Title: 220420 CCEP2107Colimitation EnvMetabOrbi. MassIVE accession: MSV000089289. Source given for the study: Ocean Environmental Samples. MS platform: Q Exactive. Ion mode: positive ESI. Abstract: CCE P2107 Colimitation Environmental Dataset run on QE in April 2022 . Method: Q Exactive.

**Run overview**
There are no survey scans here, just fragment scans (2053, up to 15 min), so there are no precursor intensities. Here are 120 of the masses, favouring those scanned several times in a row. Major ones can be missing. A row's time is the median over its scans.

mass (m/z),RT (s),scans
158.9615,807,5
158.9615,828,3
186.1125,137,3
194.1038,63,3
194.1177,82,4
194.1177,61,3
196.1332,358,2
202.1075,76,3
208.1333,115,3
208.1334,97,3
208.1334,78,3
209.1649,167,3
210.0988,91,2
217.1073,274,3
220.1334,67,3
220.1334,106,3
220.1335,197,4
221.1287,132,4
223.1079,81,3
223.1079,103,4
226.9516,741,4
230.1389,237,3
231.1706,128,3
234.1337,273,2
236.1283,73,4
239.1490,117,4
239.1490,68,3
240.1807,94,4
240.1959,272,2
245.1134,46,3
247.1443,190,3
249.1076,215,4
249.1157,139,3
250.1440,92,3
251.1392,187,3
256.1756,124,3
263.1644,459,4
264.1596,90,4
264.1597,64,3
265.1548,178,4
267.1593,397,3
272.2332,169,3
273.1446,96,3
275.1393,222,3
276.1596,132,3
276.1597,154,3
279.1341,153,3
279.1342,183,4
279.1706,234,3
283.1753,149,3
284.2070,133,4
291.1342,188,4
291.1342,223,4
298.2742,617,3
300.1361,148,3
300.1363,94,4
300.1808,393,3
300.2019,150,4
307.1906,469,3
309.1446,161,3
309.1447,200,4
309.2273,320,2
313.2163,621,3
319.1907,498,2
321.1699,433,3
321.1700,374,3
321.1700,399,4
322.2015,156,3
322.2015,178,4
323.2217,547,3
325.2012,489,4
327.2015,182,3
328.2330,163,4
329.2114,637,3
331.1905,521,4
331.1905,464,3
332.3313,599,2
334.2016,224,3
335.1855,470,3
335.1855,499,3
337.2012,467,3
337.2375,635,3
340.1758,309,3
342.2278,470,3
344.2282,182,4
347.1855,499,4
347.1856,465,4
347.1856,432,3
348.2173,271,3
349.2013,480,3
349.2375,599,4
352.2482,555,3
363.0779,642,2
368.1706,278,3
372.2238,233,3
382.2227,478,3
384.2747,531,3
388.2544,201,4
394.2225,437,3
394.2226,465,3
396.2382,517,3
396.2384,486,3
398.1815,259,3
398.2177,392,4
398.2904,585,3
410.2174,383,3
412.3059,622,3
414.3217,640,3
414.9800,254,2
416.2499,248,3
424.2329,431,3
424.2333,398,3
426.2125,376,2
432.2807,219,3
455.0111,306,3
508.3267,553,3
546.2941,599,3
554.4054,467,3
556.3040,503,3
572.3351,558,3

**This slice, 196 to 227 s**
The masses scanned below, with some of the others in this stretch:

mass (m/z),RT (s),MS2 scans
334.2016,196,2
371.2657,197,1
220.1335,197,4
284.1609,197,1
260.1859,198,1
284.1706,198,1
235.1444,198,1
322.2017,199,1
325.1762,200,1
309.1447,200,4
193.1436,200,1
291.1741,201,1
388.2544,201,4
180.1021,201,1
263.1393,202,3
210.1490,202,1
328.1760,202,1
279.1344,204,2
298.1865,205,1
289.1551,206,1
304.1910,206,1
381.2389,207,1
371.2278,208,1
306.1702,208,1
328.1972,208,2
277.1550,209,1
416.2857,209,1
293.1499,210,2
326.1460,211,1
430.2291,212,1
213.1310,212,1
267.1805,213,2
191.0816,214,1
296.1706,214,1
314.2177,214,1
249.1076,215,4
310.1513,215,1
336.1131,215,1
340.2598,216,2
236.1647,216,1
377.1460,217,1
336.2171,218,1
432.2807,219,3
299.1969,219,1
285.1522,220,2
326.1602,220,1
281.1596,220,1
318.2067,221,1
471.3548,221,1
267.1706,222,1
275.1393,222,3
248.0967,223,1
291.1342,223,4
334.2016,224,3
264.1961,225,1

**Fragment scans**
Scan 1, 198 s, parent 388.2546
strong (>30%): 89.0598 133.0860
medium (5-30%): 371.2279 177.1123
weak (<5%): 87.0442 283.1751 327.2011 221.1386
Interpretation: [M+NH4]+ of C16H34O9: Octaethylene glycol, OCCOCCOCCOCCOCCOCCOCCOCCO. Likely class: Organooxygen compounds.
Fragment ions: 371.2279: C16H35O9+ (loss of NH3); 177.1123: C8H17O4+ from *CCOCCOCCOCCO; 89.0598: C4H9O2+ from *CCOCCO
Candidates for C16H34O9 [M+NH4]+, with the chance of each: 91% Octaethylene glycol, OCCOCCOCCOCCOCCOCCOCCOCCO; 9% something else

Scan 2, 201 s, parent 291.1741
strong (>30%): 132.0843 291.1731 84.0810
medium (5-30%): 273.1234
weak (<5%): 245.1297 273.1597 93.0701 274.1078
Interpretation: Ion C13H27N2O3S+, likely [M+H]+ of C13H26N2O3S; structure open. Likely class: Carboxylic acids and derivatives.
Fragment ions: 291.1731: precursor; 132.0843: C6H14NS+; 84.0810: C5H10N+

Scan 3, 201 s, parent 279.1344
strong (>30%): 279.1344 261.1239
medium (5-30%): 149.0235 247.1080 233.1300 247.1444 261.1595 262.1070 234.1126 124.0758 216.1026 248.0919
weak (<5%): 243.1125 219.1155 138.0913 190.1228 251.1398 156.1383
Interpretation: Composition C14H19N2O4+; not identified further.
Fragment ions: 279.1344: precursor; 262.1070: C14H16NO4+ (loss of NH3); 261.1239: C14H17N2O3+ (loss of H2O); 251.1398: C13H19N2O3+ (loss of CO); 248.0919: C13H14NO4+ (loss of CH5N); 247.1080: C13H15N2O3+ (loss of CH4O); 243.1125: C14H15N2O2+ (loss of 2 H2O); 234.1126: C13H16NO3+ (loss of CH3NO); 216.1026: C13H14NO2+ (loss of CH5NO2); 190.1228: C12H16NO+ (loss of C2H3NO3); 149.0235: C8H5O3+; 138.0913: C8H12NO+; 124.0758: C7H10NO+

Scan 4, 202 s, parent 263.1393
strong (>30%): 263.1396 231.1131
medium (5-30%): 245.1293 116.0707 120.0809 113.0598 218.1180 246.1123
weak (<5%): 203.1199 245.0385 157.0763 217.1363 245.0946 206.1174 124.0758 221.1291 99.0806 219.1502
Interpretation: Composition C14H19N2O3+; not identified further.
Fragment ions: 263.1396: precursor; 246.1123: C14H16NO3+ (loss of NH3); 245.1293: C14H17N2O2+ (loss of H2O); 231.1131: C13H15N2O2+ (loss of CH4O); 221.1291: C12H17N2O2+ (loss of C2H2O); 219.1502: C13H19N2O+ (loss of CO2); 218.1180: C13H16NO2+ (loss of CH3NO); 206.1174: C12H16NO2+ (loss of C2H3NO); 157.0763: C10H9N2+; 124.0758: C7H10NO+; 120.0809: C8H10N+; 116.0707: C5H10NO2+; 113.0598: C6H9O2+; 99.0806: C6H11O+

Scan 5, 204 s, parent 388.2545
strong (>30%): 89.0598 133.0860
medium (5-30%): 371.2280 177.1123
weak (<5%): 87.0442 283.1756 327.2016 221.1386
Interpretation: [M+NH4]+ of C16H34O9: Octaethylene glycol, OCCOCCOCCOCCOCCOCCOCCOCCO. Likely class: Organooxygen compounds.
Fragment ions: 371.2280: C16H35O9+ (loss of NH3); 177.1123: C8H17O4+ from *CCOCCOCCOCCO; 89.0598: C4H9O2+ from *CCOCCO; 87.0442: C4H7O2+
Candidates for C16H34O9 [M+NH4]+, with the chance of each: 91% Octaethylene glycol, OCCOCCOCCOCCOCCOCCOCCOCCO; 9% something else

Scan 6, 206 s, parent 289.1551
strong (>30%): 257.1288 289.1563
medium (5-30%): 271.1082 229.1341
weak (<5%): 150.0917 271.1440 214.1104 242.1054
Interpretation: Composition C16H21N2O3+; not identified further.
Fragment ions: 289.1563: precursor; 257.1288: C15H17N2O2+ (loss of CH4O); 229.1341: C14H17N2O+ (loss of C2H4O2)

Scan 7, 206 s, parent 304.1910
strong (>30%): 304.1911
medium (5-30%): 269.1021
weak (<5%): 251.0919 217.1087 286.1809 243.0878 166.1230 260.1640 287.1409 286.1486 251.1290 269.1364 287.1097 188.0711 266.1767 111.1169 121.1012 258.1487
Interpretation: Losses from the precursor: H2O to 286.1809, C2H6O to 258.1487. Low-mass fragments fit 166.1230 C10H16NO+, 111.1169 C8H15+.

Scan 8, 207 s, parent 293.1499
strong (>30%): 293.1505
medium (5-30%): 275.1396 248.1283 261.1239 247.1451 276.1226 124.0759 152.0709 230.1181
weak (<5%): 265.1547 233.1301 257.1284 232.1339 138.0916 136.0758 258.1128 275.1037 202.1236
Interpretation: Ion C15H21N2O4+, likely [M+H]+ of C15H20N2O4; structure open.
Fragment ions: 293.1505: precursor; 276.1226: C15H18NO4+ (loss of NH3); 275.1396: C15H19N2O3+ (loss of H2O); 265.1547: C14H21N2O3+ (loss of CO); 261.1239: C14H17N2O3+ (loss of CH4O); 258.1128: C15H16NO3+ (loss of H2O + NH3); 257.1284: C15H17N2O2+ (loss of 2 H2O); 248.1283: C14H18NO3+ (loss of CH3NO); 247.1451: C14H19N2O2+ (loss of CH2O2); 232.1339: C14H18NO2+ (loss of CH3NO2); 230.1181: C14H16NO2+ (loss of CH5NO2); 202.1236: C13H16NO+ (loss of C2H5NO3); 152.0709: C8H10NO2+; 138.0916: C8H12NO+; 136.0758: C8H10NO+; 124.0759: C7H10NO+
Candidates for C15H20N2O4 [M+H]+, with the chance of each: 6% Bripiodionen, CC(C)C1OC(=C2C(=O)C(CC(N)=O)N=C2O)C=CC1C; 5% Epiderstatin, CC1CC(C)C(O)=NC1=CC(=O)CC1CC(=O)N=C(O)C1; 89% something else

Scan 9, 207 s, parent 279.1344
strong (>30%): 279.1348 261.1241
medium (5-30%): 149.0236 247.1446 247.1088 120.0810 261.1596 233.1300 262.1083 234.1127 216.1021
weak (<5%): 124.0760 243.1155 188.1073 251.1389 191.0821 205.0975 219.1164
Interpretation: Composition C14H19N2O4+; not identified further.
Fragment ions: 279.1348: precursor; 262.1083: C14H16NO4+ (loss of NH3); 261.1241: C14H17N2O3+ (loss of H2O); 251.1389: C13H19N2O3+ (loss of CO); 247.1088: C13H15N2O3+ (loss of CH4O); 234.1127: C13H16NO3+ (loss of CH3NO); 216.1021: C13H14NO2+ (loss of CH5NO2); 205.0975: C11H13N2O2+ (loss of C3H6O2); 191.0821: C10H11N2O2+ (loss of C4H8O2); 188.1073: C12H14NO+ (loss of C2H5NO3); 149.0236: C8H5O3+; 124.0760: C7H10NO+; 120.0810: C8H10N+

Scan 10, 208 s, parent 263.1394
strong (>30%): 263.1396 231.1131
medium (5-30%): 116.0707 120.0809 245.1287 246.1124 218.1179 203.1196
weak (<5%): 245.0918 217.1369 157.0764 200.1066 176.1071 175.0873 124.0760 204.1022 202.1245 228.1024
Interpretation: Composition C14H19N2O3+; not identified further.
Fragment ions: 263.1396: precursor; 246.1124: C14H16NO3+ (loss of NH3); 245.1287: C14H17N2O2+ (loss of H2O); 231.1131: C13H15N2O2+ (loss of CH4O); 218.1179: C13H16NO2+ (loss of CH3NO); 204.1022: C12H14NO2+ (loss of C2H5NO); 200.1066: C13H14NO+ (loss of CH5NO2); 176.1071: C11H14NO+ (loss of C3H5NO2); 175.0873: C10H11N2O+ (loss of C4H8O2); 157.0764: C10H9N2+; 124.0760: C7H10NO+; 120.0809: C8H10N+; 116.0707: C5H10NO2+

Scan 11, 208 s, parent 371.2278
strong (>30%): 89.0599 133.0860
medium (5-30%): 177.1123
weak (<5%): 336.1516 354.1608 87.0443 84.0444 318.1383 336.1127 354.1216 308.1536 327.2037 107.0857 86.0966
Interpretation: Likely Octaethylene glycol, OCCOCCOCCOCCOCCOCCOCCOCCO (C16H34O9, [M+H]+). Likely class: Organooxygen compounds.
Fragment ions: 177.1123: C8H17O4+ from *CCOCCOCCOCCO; 89.0599: C4H9O2+ from *CCOCCO; 87.0443: C4H7O2+
Candidates for C16H34O9 [M+H]+, with the chance of each: 89% Octaethylene glycol, OCCOCCOCCOCCOCCOCCOCCOCCO; 11% something else

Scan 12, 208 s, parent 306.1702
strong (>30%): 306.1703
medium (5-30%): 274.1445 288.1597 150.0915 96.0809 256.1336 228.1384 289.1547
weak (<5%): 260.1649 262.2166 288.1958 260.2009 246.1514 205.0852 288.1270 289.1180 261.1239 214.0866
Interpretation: Ion C17H24NO4+, likely [M+H]+ of C17H23NO4; structure open.
Fragment ions: 306.1703: precursor; 288.1597: C17H22NO3+ (loss of H2O); 274.1445: C16H20NO3+ (loss of CH4O); 260.1649: C16H22NO2+ (loss of CH2O2); 256.1336: C16H18NO2+; 228.1384: C15H18NO+ (loss of C2H6O3); 205.0852: C12H13O3+; 150.0915: C9H12NO+; 96.0809: C6H10N+

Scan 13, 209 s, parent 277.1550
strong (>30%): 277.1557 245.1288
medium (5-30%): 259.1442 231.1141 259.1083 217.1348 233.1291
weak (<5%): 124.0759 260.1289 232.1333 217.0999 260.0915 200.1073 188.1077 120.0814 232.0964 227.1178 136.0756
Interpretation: Best ion formula, uncertain: C15H21N2O3+.
Fragment ions: 277.1557: precursor; 260.1289: C15H18NO3+ (loss of NH3); 259.1442: C15H19N2O2+ (loss of H2O); 245.1288: C14H17N2O2+ (loss of CH4O); 233.1291: C13H17N2O2+ (loss of C2H4O); 232.1333: C14H18NO2+ (loss of CH3NO); 217.1348: C13H17N2O+ (loss of C2H4O2); 124.0759: C7H10NO+

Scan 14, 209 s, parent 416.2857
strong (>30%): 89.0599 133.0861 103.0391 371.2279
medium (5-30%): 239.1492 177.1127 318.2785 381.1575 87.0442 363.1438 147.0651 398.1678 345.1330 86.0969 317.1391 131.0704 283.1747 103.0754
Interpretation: Ion C18H42NO9+, likely [M+NH4]+ of C18H38O9; structure open. Likely class: Organooxygen compounds.
Fragment ions: 371.2279: C16H35O9+ (loss of C2H7N); 283.1747: C12H27O7+; 239.1492: C10H23O6+; 177.1127: C8H17O4+; 147.0651: C6H11O4+; 131.0704: C6H11O3+; 103.0754: C5H11O2+; 103.0391: C4H7O3+; 89.0599: C4H9O2+; 87.0442: C4H7O2+

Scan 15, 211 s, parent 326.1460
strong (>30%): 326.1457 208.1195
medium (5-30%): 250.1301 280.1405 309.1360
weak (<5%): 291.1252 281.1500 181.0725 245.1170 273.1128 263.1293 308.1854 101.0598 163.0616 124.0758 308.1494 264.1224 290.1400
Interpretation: Losses from the precursor: CH2O2 to 280.1405.

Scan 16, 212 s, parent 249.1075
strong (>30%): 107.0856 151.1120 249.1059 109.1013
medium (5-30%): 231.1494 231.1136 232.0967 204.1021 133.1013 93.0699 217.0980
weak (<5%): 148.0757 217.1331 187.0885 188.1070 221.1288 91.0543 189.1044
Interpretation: Low-mass fragments fit 109.1013 C8H13+, 107.0856 C8H11+, 93.0699 C7H9+.

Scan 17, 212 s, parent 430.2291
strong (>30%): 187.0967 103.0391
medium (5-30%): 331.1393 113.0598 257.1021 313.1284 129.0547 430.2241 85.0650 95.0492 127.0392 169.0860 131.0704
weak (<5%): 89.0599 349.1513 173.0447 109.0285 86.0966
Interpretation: Ranked ion formulas (unconfirmed): C17H36NO11+, score 0.44. Low-mass fragments fit 169.0860 C9H13O3+, 131.0704 C6H11O3+, 129.0547 C6H9O3+, 127.0392 C6H7O3+, 113.0598 C6H9O2+, 103.0391 C4H7O3+, 95.0492 C6H7O+, 85.0650 C5H9O+.

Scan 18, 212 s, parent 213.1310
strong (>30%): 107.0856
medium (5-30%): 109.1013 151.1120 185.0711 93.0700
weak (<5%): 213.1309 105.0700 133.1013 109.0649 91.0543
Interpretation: Composition C12H21OS+; not identified further.
Fragment ions: 213.1309: precursor; 151.1120: C10H15O+ (loss of C2H6S); 109.1013: C8H13+; 107.0856: C8H11+; 105.0700: C8H9+; 93.0700: C7H9+

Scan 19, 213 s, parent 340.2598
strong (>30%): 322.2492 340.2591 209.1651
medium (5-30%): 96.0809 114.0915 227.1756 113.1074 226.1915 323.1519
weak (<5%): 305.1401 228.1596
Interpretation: Likely O=C1CCCCCNC(=O)CCCCCNC(=O)CCCCCN1 (C18H33N3O3, [M+H]+). Likely class: Lactams.
Fragment ions: 340.2591: precursor; 322.2492: C18H32N3O2+ (loss of H2O); 227.1756: C12H23N2O2+; 226.1915: C12H24N3O+; 209.1651: C12H21N2O+; 114.0915: C6H12NO+; 113.1074: C6H13N2+; 96.0809: C6H10N+
Candidates for C18H33N3O3 [M+H]+, with the chance of each: 75% O=C1CCCCCNC(=O)CCCCCNC(=O)CCCCCN1; 25% something else

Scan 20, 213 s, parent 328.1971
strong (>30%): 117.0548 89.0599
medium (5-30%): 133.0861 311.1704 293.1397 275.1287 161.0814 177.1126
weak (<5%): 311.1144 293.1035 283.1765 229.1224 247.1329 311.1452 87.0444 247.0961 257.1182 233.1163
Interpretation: Tentatively COC(=O)COCCOCCOCCOCCOCCO or a related isomer (C13H26O8, [M+NH4]+).
Fragment ions: 311.1704: C13H27O8+ (loss of NH3); 177.1126: C8H17O4+; 161.0814: C7H13O4+; 117.0548: C5H9O3+; 89.0599: C4H9O2+
Candidates for C13H26O8 [M+NH4]+, with the chance of each: 24% COC(=O)COCCOCCOCCOCCOCCO; 76% something else

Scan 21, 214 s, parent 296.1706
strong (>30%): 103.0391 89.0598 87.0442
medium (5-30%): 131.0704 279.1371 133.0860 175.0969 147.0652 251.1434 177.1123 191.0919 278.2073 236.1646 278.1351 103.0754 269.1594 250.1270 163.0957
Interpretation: [M+NH4]+ of C12H22O7; best candidate, uncertain: 1,4,7,10,13,16-hexaoxacyclooctadecan-2-one, O=C1COCCOCCOCCOCCOCCO1.
Fragment ions: 269.1594: C11H25O7+ (loss of HCN); 191.0919: C8H15O5+; 177.1123: C8H17O4+; 175.0969: C8H15O4+; 163.0957: C7H15O4+; 147.0652: C6H11O4+; 131.0704: C6H11O3+; 103.0754: C5H11O2+; 103.0391: C4H7O3+; 89.0598: C4H9O2+; 87.0442: C4H7O2+
Candidates for C12H22O7 [M+NH4]+, with the chance of each: 62% 1,4,7,10,13,16-hexaoxacyclooctadecan-2-one, O=C1COCCOCCOCCOCCOCCO1; 38% something else

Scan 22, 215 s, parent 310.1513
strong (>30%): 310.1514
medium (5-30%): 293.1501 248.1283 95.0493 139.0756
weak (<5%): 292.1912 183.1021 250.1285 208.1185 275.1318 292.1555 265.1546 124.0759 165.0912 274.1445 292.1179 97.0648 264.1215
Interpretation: Low-mass fragments fit 165.0912 C10H13O2+, 139.0756 C8H11O2+, 124.0759 C7H10NO+, 97.0648 C6H9O+, 95.0493 C6H7O+.

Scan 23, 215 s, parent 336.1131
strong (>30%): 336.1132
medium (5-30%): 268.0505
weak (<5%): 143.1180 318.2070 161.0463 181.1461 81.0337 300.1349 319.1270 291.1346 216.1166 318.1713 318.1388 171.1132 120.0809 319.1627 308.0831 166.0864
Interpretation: Losses from the precursor: C5H8 to 268.0505. Low-mass fragments fit 171.1132 C8H15N2O2+, 143.1180 C7H15N2O+, 81.0337 C5H5O+.

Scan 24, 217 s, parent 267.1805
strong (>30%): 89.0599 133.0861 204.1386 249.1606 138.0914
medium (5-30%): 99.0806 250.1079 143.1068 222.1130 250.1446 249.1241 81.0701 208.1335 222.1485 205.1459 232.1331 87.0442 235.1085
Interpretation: Low-mass fragments fit 138.0914 C8H12NO+, 89.0599 C4H9O2+.

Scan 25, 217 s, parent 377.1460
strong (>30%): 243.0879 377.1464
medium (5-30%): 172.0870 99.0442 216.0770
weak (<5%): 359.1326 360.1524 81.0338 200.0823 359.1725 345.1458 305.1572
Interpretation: C17H20N4O6, [M+H]+: Riboflavin or an isomer (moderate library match). c1(O)nc(=O)nc2n(CC(O)C(O)C(O)CO)c3cc(C)c(C)cc3nc1-2. (Pteridines and derivatives).
Fragment ions: 377.1464: precursor; 243.0879: C12H11N4O2+; 216.0770: C11H10N3O2+; 200.0823: C11H10N3O+; 172.0870: C10H10N3+; 99.0442: C5H7O2+; 81.0338: C5H5O+

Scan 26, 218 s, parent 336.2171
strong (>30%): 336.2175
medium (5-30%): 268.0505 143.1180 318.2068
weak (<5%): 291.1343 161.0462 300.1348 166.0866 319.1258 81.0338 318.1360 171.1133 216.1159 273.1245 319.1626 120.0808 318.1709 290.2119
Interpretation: Best ion formula, uncertain: C19H30NO4+. This scan alone may not settle the call.

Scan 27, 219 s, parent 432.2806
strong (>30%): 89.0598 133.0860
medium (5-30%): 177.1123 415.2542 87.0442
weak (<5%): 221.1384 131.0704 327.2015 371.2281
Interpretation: Likely Nonaethylene glycol, OCCOCCOCCOCCOCCOCCOCCOCCOCCO (C18H38O10, [M+NH4]+). Likely class: Organooxygen compounds.
Fragment ions: 415.2542: C18H39O10+ (loss of NH3); 177.1123: C8H17O4+ from *CCOCCOCCOCCO; 89.0598: C4H9O2+ from *CCOCCO; 87.0442: C4H7O2+
Candidates for C18H38O10 [M+NH4]+, with the chance of each: 88% Nonaethylene glycol, OCCOCCOCCOCCOCCOCCOCCOCCOCCO; 12% something else

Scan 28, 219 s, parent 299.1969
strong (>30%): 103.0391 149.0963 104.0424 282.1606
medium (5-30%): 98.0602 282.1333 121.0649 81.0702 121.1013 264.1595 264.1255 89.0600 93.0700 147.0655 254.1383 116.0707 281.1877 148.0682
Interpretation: Losses from the precursor: H2O + NH3 to 264.1595, C2H7N to 254.1383. Low-mass fragments fit 149.0963 C10H13O+, 147.0655 C6H11O4+, 121.0649 C8H9O+, 116.0707 C5H10NO2+, 103.0391 C4H7O3+, 98.0602 C5H8NO+, 93.0700 C7H9+, 89.0600 C4H9O2+, 81.0702 C6H9+.

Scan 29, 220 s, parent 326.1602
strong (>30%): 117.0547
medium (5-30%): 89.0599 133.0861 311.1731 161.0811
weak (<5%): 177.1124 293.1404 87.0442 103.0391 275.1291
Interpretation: Best ion formula, uncertain: C16H24NO6+.
Fragment ions: 177.1124: C8H17O4+; 161.0811: C7H13O4+; 117.0547: C5H9O3+; 89.0599: C4H9O2+

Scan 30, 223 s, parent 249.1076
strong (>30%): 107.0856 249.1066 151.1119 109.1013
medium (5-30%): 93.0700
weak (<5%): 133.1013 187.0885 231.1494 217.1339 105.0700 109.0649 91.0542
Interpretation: Low-mass fragments fit 109.1013 C8H13+, 107.0856 C8H11+, 93.0700 C7H9+.

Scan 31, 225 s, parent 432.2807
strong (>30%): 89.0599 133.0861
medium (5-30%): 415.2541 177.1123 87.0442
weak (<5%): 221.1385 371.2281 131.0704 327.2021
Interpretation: Likely Nonaethylene glycol, OCCOCCOCCOCCOCCOCCOCCOCCOCCO (C18H38O10, [M+NH4]+). Likely class: Organooxygen compounds.
Fragment ions: 415.2541: C18H39O10+ (loss of NH3); 177.1123: C8H17O4+ from *CCOCCOCCOCCO; 89.0599: C4H9O2+ from *CCOCCO; 87.0442: C4H7O2+
Candidates for C18H38O10 [M+NH4]+, with the chance of each: 88% Nonaethylene glycol, OCCOCCOCCOCCOCCOCCOCCOCCOCCO; 12% something else

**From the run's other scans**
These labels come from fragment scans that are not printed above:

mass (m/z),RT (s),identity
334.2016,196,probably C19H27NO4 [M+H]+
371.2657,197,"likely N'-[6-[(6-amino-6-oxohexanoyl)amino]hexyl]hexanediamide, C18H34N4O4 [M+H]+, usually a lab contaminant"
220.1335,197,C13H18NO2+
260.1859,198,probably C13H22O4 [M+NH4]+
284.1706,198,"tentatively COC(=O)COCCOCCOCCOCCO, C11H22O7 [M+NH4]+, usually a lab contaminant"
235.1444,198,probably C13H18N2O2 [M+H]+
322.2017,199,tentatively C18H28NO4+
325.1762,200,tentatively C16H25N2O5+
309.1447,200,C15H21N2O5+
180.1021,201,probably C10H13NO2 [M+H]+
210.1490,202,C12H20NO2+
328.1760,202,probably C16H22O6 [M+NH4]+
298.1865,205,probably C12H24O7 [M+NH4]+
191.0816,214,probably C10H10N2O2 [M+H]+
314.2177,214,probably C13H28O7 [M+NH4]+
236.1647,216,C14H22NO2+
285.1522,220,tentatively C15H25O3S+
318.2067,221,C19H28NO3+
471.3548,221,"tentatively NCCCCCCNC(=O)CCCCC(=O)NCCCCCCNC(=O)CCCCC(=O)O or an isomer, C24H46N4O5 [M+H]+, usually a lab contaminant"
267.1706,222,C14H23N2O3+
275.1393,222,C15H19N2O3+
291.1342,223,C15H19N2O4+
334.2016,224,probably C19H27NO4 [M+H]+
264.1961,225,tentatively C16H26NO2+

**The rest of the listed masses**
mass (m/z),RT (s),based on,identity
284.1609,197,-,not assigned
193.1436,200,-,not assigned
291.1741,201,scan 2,probably C13H26N2O3S [M+H]+
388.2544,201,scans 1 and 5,"Octaethylene glycol, C16H34O9 [M+NH4]+, usually a lab contaminant"
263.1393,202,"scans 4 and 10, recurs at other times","C14H19N2O3+ (perhaps background, or a peak's tail)"
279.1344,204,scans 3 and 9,C14H19N2O4+
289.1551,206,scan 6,C16H21N2O3+
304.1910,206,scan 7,not assigned
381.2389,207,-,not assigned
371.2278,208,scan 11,"likely Octaethylene glycol, C16H34O9 [M+H]+, usually a lab contaminant"
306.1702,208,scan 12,probably C17H23NO4 [M+H]+
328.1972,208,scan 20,"tentatively COC(=O)COCCOCCOCCOCCOCCO or an isomer, C13H26O8 [M+NH4]+, usually a lab contaminant"
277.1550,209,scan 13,tentatively C15H21N2O3+
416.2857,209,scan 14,"probably C18H38O9 [M+NH4]+, in a PEG-type series, so probably a contaminant"
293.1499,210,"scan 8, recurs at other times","probably C15H20N2O4 [M+H]+ (perhaps background, or a peak's tail)"
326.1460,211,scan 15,not assigned
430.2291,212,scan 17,not assigned
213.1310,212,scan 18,C12H21OS+
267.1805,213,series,"probably an ethoxylated polymer, one of a series with steps of C2H4O"
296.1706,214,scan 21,"tentatively 1,4,7,10,13,16-hexaoxacyclooctadecan-2-one, C12H22O7 [M+NH4]+, usually a lab contaminant"
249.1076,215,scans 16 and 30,not assigned
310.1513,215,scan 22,not assigned
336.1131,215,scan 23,not assigned
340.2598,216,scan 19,"likely O=C1CCCCCNC(=O)CCCCCNC(=O)CCCCCN1, C18H33N3O3 [M+H]+, usually a lab contaminant"
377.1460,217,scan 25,"tentatively Riboflavin or an isomer, C17H20N4O6 [M+H]+"
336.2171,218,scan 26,tentatively C19H30NO4+
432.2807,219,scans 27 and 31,"likely Nonaethylene glycol, C18H38O10 [M+NH4]+, usually a lab contaminant"
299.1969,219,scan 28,not assigned
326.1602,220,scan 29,tentatively C16H24NO6+
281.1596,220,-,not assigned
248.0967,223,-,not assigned